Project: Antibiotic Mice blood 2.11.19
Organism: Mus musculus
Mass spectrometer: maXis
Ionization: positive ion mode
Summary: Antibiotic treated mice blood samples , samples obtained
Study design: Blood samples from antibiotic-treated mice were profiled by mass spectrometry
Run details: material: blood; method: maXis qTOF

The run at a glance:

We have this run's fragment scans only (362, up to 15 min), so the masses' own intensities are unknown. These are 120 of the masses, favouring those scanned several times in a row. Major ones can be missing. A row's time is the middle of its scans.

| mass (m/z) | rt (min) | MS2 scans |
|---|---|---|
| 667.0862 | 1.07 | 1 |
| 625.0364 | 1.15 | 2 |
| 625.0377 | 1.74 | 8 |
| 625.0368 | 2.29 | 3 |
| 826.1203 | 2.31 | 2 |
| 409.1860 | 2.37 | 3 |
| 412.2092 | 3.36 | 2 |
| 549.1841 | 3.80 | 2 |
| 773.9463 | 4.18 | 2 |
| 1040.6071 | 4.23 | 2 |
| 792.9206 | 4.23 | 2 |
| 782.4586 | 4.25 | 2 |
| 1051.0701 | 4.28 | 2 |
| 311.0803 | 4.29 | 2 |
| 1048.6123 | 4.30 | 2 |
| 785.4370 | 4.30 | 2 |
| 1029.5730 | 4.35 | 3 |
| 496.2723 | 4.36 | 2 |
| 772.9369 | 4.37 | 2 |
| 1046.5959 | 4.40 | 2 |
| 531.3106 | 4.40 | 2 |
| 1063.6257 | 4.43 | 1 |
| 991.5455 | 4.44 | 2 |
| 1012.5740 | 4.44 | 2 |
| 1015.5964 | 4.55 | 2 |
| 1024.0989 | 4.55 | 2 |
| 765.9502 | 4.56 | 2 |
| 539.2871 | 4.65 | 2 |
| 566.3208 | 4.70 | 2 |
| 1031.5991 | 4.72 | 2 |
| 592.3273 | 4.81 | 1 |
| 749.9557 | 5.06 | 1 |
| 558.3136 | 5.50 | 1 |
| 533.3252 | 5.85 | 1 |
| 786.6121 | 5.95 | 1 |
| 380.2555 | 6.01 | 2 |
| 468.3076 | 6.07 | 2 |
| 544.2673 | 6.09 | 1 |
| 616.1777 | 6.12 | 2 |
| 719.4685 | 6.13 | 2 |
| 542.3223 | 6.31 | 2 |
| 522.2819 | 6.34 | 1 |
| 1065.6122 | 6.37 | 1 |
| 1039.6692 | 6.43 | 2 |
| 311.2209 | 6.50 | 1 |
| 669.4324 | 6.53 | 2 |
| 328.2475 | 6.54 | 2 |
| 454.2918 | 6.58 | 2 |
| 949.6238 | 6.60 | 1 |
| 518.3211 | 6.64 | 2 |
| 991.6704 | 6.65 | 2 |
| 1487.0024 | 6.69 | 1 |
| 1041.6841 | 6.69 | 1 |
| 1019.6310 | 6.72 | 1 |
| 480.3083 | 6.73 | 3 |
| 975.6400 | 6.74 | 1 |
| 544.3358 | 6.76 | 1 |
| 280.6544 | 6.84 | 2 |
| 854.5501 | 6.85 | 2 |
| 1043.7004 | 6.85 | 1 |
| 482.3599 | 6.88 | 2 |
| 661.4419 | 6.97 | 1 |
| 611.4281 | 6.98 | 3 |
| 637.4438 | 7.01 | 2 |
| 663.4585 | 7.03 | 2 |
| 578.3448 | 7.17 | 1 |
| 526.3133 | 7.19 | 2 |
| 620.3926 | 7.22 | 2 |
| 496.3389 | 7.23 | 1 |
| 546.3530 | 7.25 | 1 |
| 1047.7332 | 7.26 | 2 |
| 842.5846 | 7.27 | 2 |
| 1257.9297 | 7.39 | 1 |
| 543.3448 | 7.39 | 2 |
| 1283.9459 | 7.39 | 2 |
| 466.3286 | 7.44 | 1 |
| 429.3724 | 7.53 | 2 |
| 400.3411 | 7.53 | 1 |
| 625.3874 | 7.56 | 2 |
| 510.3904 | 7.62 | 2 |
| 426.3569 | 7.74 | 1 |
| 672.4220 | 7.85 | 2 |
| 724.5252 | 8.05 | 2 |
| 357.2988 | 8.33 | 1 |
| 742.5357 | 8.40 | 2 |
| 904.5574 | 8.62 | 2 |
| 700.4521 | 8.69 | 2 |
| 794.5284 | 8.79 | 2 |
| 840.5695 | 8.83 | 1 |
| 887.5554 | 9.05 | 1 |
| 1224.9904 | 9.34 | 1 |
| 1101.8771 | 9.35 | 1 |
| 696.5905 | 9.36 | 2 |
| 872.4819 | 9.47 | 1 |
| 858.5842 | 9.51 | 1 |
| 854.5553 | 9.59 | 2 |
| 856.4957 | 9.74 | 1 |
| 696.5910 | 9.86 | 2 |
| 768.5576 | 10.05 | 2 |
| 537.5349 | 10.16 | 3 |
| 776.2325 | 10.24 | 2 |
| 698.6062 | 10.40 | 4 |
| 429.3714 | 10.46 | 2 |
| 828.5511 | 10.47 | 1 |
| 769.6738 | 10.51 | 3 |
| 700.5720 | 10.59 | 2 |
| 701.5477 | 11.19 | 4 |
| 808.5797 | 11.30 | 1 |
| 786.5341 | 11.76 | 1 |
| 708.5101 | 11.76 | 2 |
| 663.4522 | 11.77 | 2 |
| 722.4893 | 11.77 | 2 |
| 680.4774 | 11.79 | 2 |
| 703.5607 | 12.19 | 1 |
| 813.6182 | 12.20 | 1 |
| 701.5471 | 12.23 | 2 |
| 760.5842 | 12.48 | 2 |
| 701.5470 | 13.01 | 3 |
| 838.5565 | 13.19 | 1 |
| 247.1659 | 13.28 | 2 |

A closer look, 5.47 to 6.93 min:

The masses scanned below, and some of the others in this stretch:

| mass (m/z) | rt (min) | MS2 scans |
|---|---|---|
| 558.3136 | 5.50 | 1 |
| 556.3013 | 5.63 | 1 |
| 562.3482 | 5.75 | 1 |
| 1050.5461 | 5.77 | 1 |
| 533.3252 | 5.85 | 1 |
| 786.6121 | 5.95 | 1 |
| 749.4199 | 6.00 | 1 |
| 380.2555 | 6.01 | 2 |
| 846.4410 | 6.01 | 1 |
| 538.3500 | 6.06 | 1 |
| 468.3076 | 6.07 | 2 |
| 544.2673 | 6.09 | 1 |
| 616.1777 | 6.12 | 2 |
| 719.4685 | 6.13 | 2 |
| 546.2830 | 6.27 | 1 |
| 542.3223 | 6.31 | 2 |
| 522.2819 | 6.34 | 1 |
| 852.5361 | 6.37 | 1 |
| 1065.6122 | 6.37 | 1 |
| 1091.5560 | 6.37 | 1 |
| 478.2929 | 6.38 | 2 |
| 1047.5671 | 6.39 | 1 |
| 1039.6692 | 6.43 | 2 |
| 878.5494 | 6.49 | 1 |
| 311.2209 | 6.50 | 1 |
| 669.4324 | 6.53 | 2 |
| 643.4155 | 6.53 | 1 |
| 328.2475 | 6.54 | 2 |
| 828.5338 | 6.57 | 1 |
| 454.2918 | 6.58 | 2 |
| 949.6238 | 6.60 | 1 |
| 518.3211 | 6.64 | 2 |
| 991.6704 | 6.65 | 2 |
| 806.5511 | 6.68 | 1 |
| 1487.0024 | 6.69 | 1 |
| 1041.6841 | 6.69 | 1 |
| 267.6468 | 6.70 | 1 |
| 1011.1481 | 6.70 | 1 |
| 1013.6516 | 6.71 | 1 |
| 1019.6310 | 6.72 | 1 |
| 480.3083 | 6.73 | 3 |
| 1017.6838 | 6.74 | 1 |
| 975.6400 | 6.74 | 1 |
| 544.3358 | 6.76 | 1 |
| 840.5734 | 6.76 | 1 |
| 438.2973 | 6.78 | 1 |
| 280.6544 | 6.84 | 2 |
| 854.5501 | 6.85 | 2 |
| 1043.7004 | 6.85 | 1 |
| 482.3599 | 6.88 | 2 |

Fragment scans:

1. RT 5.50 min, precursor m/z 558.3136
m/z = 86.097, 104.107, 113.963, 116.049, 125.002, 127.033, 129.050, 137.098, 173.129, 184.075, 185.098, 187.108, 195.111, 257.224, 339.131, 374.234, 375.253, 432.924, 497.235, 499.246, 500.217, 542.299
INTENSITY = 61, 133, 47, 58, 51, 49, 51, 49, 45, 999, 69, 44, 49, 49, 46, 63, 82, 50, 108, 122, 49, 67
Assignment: Fragments with one fitting formula: 116.049 C8H6N+, 104.107 C5H14NO+, 86.097 C5H12N+.

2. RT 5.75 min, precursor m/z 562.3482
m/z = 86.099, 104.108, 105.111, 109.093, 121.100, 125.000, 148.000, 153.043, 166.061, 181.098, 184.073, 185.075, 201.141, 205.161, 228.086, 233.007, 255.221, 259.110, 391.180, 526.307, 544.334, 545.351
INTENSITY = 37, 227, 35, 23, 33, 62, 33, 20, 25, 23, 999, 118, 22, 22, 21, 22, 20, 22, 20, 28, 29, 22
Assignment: Likely formula C28H52NO8P ([M+H]+, ion C28H53NO8P+). Estimated probability 0.76.
Peak assignments:
- 104.108 C5H14NO+
- 125.000 C2H6O4P+

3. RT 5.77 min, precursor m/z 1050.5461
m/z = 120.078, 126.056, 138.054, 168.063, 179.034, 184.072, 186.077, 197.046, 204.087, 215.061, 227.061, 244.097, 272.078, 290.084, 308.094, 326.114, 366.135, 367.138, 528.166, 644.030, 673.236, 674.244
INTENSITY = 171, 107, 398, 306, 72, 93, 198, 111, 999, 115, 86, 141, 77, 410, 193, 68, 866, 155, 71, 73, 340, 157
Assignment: Tentative composition C50H84NO22+. Estimated probability 0.52.
Peak assignments:
- 126.056 C6H8NO2+
- 138.054 C7H8NO2+
- 179.034 C9H7O4+
- 186.077 C8H12NO4+
- 204.087 C8H14NO5+
- 244.097 C14H14NO3+
- 272.078 C11H14NO7+
- 366.135 C21H20NO5+
- 674.244 C26H44NO19+

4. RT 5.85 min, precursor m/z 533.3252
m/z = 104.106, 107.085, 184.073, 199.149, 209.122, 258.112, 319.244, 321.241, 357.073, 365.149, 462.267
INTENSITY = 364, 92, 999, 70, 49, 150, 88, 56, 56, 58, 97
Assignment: Fragments with one fitting formula: 107.085 C8H11+, 104.106 C5H14NO+. Often a marker: 104.106 (choline); isomers are possible. Candidate ion formulas, none certain: C26H49N2O7S+, score 0.23.

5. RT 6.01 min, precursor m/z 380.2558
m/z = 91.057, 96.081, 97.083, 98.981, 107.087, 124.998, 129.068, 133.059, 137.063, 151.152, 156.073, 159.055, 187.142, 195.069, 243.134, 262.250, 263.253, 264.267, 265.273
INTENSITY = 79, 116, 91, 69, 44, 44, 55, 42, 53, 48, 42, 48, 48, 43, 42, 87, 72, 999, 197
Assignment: Likely the lipid SPBP 18:1;O2 (C18H38NO5P, [M+H]+).

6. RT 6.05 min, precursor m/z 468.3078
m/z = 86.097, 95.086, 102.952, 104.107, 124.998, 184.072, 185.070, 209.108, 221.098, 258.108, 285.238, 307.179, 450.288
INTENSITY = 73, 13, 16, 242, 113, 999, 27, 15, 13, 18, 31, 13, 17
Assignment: lysophosphatidylcholine; LPC 14:0; C22H46NO7P; [M+H]+. Branching and the place of the chain on the backbone are not determined.
Peak assignments:
- 86.097 C5H12N+
- 104.107 C5H14NO+
- 124.998 C2H6O4P+

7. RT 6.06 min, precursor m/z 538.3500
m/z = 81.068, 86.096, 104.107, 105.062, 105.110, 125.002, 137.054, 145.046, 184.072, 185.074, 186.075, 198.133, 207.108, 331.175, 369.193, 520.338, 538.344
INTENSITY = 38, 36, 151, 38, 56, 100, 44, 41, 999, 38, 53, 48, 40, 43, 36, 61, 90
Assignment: Likely the lipid LPC 18:1;O (C26H52NO8P, [M+H]+). Estimated probability 0.87.
Peak assignments:
- 104.107 C5H14NO+
- 520.338 C26H51NO7P+
- 538.344 precursor

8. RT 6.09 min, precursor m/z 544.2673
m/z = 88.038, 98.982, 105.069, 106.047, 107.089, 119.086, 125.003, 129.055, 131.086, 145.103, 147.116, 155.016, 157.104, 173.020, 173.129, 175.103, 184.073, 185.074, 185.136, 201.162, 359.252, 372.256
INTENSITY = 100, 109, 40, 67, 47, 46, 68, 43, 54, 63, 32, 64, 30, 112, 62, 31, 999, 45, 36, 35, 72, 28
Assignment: Tentative composition C26H43NO9P+. Estimated probability 0.66.
Peak assignments:
- 88.038 C3H6NO2+
- 119.086 C9H11+
- 129.055 C6H9O3+
- 131.086 C10H11+
- 173.020 C3H10O6P+

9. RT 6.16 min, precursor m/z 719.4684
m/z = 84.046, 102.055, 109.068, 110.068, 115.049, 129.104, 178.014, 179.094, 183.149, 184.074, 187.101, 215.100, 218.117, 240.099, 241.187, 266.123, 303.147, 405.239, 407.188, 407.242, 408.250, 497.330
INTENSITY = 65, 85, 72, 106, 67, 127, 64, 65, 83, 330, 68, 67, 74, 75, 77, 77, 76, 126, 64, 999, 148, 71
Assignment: Fragments with one fitting formula: 115.049 C4H7N2O2+, 102.055 C4H8NO2+.

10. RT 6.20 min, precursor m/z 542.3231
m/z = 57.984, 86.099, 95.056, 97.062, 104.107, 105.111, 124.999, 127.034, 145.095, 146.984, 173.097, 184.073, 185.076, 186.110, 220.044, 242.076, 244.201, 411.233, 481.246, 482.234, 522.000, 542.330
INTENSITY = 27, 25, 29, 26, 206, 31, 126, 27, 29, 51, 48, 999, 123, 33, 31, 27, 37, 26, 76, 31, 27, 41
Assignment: Likely the lipid LPC 20:5 (C28H48NO7P, [M+H]+). Estimated probability 0.80.
Peak assignments:
- 104.107 C5H14NO+
- 124.999 C2H6O4P+
- 146.984 C4H4O4P+
- 173.097 C12H13O+
- 542.330 precursor

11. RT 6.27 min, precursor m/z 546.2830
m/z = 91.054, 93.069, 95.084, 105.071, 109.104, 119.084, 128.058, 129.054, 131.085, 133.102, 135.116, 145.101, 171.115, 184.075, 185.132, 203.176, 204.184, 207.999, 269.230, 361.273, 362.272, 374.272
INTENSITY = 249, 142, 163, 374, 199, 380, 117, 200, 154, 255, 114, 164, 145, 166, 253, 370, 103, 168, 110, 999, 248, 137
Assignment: Likely the lipid LPS 20:4 (C26H44NO9P, [M+H]+). Estimated probability 0.88.
Peak assignments:
- 91.054 C7H7+
- 93.069 C7H9+
- 105.071 C8H9+
- 119.084 C9H11+
- 129.054 C6H9O3+
- 131.085 C10H11+
- 133.102 C10H13+
- 135.116 C10H15+
- 145.101 C11H13+
- 171.115 C13H15+
- 185.132 C14H17+
- 207.999 C5H7NO6P+
- 361.273 C23H37O3+

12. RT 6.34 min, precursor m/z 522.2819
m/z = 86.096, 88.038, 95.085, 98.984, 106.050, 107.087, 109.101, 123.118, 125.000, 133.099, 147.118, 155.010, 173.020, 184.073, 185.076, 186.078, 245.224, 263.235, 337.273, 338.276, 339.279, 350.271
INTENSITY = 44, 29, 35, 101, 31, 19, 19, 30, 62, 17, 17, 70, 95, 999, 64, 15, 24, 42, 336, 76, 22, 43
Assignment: A weak lead: LPS 18:2, C24H44NO9P, [M+H]+. Estimated probability 0.65.
Peak assignments:
- 86.096 C5H12N+
- 98.984 H4O4P+
- 125.000 C2H6O4P+
- 155.010 C3H8O5P+
- 173.020 C3H10O6P+
- 263.235 C18H31O+
- 337.273 C21H37O3+
- 350.271 C21H36NO3+

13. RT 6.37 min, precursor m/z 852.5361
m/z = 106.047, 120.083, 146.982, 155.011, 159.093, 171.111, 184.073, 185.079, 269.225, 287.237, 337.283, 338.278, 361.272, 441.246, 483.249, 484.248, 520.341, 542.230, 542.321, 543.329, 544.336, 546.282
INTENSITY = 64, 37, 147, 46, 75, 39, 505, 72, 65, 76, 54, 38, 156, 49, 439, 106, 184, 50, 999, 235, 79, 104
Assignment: A weak lead: PC 38:7;O3, C46H78NO11P, [M+H]+. Estimated probability 0.59.
Peak assignments:
- 269.225 C20H29+
- 287.237 C20H31O+
- 361.272 C23H37O3+
- 441.246 C23H37O8+
- 483.249 C25H40O7P+
- 484.248 C24H39NO7P+
- 520.341 C26H51NO7P+
- 542.321 C28H49NO7P+
- 546.282 C26H45NO9P+

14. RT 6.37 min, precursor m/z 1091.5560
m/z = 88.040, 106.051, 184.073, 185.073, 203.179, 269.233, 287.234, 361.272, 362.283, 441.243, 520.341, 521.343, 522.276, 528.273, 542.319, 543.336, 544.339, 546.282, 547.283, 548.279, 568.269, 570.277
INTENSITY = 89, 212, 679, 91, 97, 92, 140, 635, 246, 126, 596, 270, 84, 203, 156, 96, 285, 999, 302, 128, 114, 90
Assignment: Tentative composition C52H89N2O18P2+. This ion alone may not settle the call. Much of the strong signal is not assigned to this ion.

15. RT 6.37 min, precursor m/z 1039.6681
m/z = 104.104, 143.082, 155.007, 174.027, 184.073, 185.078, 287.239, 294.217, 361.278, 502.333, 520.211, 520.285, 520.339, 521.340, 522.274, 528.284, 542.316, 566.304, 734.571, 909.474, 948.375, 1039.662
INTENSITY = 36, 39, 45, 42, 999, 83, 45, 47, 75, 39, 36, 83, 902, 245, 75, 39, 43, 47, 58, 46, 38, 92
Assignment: Tentative composition C52H101N2O14P2+. Much of the strong signal is not assigned to this ion.

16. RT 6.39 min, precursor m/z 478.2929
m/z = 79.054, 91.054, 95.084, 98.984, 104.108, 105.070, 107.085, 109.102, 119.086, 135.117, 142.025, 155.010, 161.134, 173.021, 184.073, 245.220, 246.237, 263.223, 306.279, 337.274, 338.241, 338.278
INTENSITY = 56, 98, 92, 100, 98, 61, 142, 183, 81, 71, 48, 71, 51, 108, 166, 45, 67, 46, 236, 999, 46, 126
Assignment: The ion is C23H45NO7P+. Estimated probability 0.99.
Peak assignments:
- 79.054 C6H7+
- 91.054 C7H7+
- 98.984 H4O4P+
- 104.108 C5H14NO+
- 105.070 C8H9+
- 107.085 C8H11+
- 109.102 C8H13+
- 119.086 C9H11+
- 135.117 C10H15+
- 142.025 C2H9NO4P+
- 155.010 C3H8O5P+
- 161.134 C12H17+
- 173.021 C3H10O6P+
- 263.223 C14H31O4+
- 306.279 C20H36NO+
- 337.274 C21H37O3+

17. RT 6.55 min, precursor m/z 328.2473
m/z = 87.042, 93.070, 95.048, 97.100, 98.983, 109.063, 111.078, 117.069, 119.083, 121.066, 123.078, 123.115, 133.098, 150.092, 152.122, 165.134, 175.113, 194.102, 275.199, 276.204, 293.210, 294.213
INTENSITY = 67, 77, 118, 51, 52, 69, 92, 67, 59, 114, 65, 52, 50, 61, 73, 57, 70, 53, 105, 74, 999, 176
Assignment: The ion is C18H34NO4+. Estimated probability 0.96.
Peak assignments:
- 93.070 C7H9+
- 95.048 C6H7O+
- 97.100 C7H13+
- 117.069 C9H9+
- 121.066 C8H9O+
- 150.092 C9H12NO+
- 175.113 C12H15O+
- 275.199 C18H27O2+
- 293.210 C18H29O3+

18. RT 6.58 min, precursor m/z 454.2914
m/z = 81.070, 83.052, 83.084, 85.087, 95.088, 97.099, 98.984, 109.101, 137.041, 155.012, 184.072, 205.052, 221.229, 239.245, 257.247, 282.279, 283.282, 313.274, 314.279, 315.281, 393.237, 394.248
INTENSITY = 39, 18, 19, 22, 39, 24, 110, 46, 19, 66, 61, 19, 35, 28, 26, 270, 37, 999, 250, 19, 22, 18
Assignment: The ion is C21H45NO7P+. Estimated probability 1.00. Class: Glycerophospholipids.
Peak assignments:
- 98.984 H4O4P+
- 109.101 C8H13+
- 282.279 C18H36NO+
- 313.274 C19H37O3+

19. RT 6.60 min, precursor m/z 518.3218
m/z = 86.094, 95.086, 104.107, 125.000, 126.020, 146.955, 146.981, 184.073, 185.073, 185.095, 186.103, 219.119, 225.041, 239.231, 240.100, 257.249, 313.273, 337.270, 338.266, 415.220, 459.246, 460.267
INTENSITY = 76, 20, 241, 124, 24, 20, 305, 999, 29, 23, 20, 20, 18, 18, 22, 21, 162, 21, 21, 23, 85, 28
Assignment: The ion is C24H50NNaO7P+. Estimated probability 1.00.
Peak assignments:
- 104.107 C5H14NO+
- 146.981 C2H5NaO4P+
- 313.273 C19H37O3+
- 459.246 C21H41NaO7P+

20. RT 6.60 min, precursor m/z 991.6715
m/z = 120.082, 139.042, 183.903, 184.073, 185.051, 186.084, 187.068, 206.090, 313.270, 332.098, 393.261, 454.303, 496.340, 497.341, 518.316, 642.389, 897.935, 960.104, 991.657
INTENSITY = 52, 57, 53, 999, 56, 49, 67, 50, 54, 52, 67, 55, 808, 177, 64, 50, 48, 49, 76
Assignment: The ion is C48H101N2O14P2+. Estimated probability 0.98. Class: Glycerophospholipids.
Peak assignments:
- 642.389 C30H62NO9P2+

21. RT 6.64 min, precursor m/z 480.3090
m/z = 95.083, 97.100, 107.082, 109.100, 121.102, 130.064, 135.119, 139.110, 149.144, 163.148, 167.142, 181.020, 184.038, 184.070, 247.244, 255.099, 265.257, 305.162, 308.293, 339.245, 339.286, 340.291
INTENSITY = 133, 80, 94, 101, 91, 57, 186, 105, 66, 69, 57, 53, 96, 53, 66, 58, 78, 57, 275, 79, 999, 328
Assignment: The ion is C23H47NO7P+. Estimated probability 1.00. Class: Glycerophospholipids.
Peak assignments:
- 97.100 C7H13+
- 109.100 C8H13+
- 121.102 C9H13+
- 130.064 C9H8N+
- 163.148 C12H19+
- 167.142 C11H19O+
- 308.293 C20H38NO+
- 339.286 C21H39O3+

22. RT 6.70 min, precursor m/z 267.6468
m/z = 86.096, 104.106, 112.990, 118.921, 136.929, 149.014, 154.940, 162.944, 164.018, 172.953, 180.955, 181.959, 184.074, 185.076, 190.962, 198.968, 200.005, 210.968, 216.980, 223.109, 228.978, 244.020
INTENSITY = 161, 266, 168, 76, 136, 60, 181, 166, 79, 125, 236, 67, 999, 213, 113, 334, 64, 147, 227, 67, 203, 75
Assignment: No confident match or formula.

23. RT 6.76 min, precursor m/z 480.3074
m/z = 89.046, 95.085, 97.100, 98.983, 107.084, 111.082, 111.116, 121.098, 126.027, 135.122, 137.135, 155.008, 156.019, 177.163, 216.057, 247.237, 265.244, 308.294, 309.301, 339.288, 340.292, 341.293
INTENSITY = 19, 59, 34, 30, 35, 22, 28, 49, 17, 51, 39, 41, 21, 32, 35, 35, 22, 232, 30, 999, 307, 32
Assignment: Lipid: LPE 18:1 (C23H46NO7P, [M+H]+). Double-bond position and branching are not determined.
Peak assignments:
- 95.085 C7H11+
- 308.294 C20H38NO+
- 339.288 C21H39O3+

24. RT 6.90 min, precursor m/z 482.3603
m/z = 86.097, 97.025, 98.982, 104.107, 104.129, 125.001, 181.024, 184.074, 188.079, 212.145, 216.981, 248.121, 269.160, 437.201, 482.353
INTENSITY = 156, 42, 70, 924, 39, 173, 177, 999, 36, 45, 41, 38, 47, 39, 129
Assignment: Likely the lipid LPC O-16:0 (C24H52NO6P, [M+H]+). Estimated probability 0.72.
Peak assignments:
- 86.097 C5H12N+
- 104.107 C5H14NO+
- 212.145 C15H18N+

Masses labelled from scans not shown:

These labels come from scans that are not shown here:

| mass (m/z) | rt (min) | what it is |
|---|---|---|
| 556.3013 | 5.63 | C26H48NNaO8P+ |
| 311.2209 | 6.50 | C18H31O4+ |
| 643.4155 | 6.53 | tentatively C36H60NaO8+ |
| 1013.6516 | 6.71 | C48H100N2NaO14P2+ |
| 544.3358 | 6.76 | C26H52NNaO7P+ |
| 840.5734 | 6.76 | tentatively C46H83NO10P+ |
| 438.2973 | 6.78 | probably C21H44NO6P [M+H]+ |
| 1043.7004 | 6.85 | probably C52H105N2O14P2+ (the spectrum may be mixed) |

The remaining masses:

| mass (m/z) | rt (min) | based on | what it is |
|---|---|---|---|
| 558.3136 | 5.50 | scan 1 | not assigned |
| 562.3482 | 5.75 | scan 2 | probably C28H52NO8P [M+H]+ |
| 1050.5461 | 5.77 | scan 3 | tentatively C50H84NO22+ |
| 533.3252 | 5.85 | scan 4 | not assigned |
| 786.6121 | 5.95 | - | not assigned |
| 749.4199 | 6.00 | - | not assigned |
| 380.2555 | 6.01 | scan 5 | likely SPBP 18:1;O2, C18H38NO5P [M+H]+ |
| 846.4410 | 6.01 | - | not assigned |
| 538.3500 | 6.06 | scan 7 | likely LPC 18:1;O, C26H52NO8P [M+H]+ |
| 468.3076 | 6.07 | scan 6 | LPC 14:0, C22H46NO7P [M+H]+ |
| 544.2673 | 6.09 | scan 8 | tentatively C26H43NO9P+ |
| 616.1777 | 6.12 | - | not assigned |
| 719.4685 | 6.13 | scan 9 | not assigned |
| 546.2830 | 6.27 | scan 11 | likely LPS 20:4, C26H44NO9P [M+H]+ |
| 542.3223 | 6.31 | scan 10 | likely LPC 20:5, C28H48NO7P [M+H]+ |
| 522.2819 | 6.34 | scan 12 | tentatively LPS 18:2, C24H44NO9P [M+H]+ |
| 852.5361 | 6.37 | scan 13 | tentatively PC 38:7;O3, C46H78NO11P [M+H]+ |
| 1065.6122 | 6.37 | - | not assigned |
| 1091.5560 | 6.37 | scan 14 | tentatively C52H89N2O18P2+ (the spectrum may be mixed) |
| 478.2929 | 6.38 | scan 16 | C23H45NO7P+ |
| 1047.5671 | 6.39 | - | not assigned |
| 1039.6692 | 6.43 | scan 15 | tentatively C52H101N2O14P2+ (the spectrum may be mixed) |
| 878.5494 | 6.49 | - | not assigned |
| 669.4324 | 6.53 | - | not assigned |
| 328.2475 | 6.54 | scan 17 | C18H34NO4+ |
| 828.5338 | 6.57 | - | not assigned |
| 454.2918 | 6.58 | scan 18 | C21H45NO7P+ |
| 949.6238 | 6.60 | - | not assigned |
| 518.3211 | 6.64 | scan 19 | C24H50NNaO7P+ |
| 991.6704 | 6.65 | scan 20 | C48H101N2O14P2+ |
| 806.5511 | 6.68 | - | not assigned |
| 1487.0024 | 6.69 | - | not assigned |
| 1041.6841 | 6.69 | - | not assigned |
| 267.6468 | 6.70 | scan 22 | not assigned |
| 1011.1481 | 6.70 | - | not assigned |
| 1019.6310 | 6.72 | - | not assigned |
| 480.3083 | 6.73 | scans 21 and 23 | LPE 18:1, C23H46NO7P [M+H]+ |
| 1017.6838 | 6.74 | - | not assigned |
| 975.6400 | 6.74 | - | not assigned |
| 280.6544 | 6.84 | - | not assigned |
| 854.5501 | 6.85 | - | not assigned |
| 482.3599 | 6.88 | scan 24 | likely LPC O-16:0, C24H52NO6P [M+H]+ |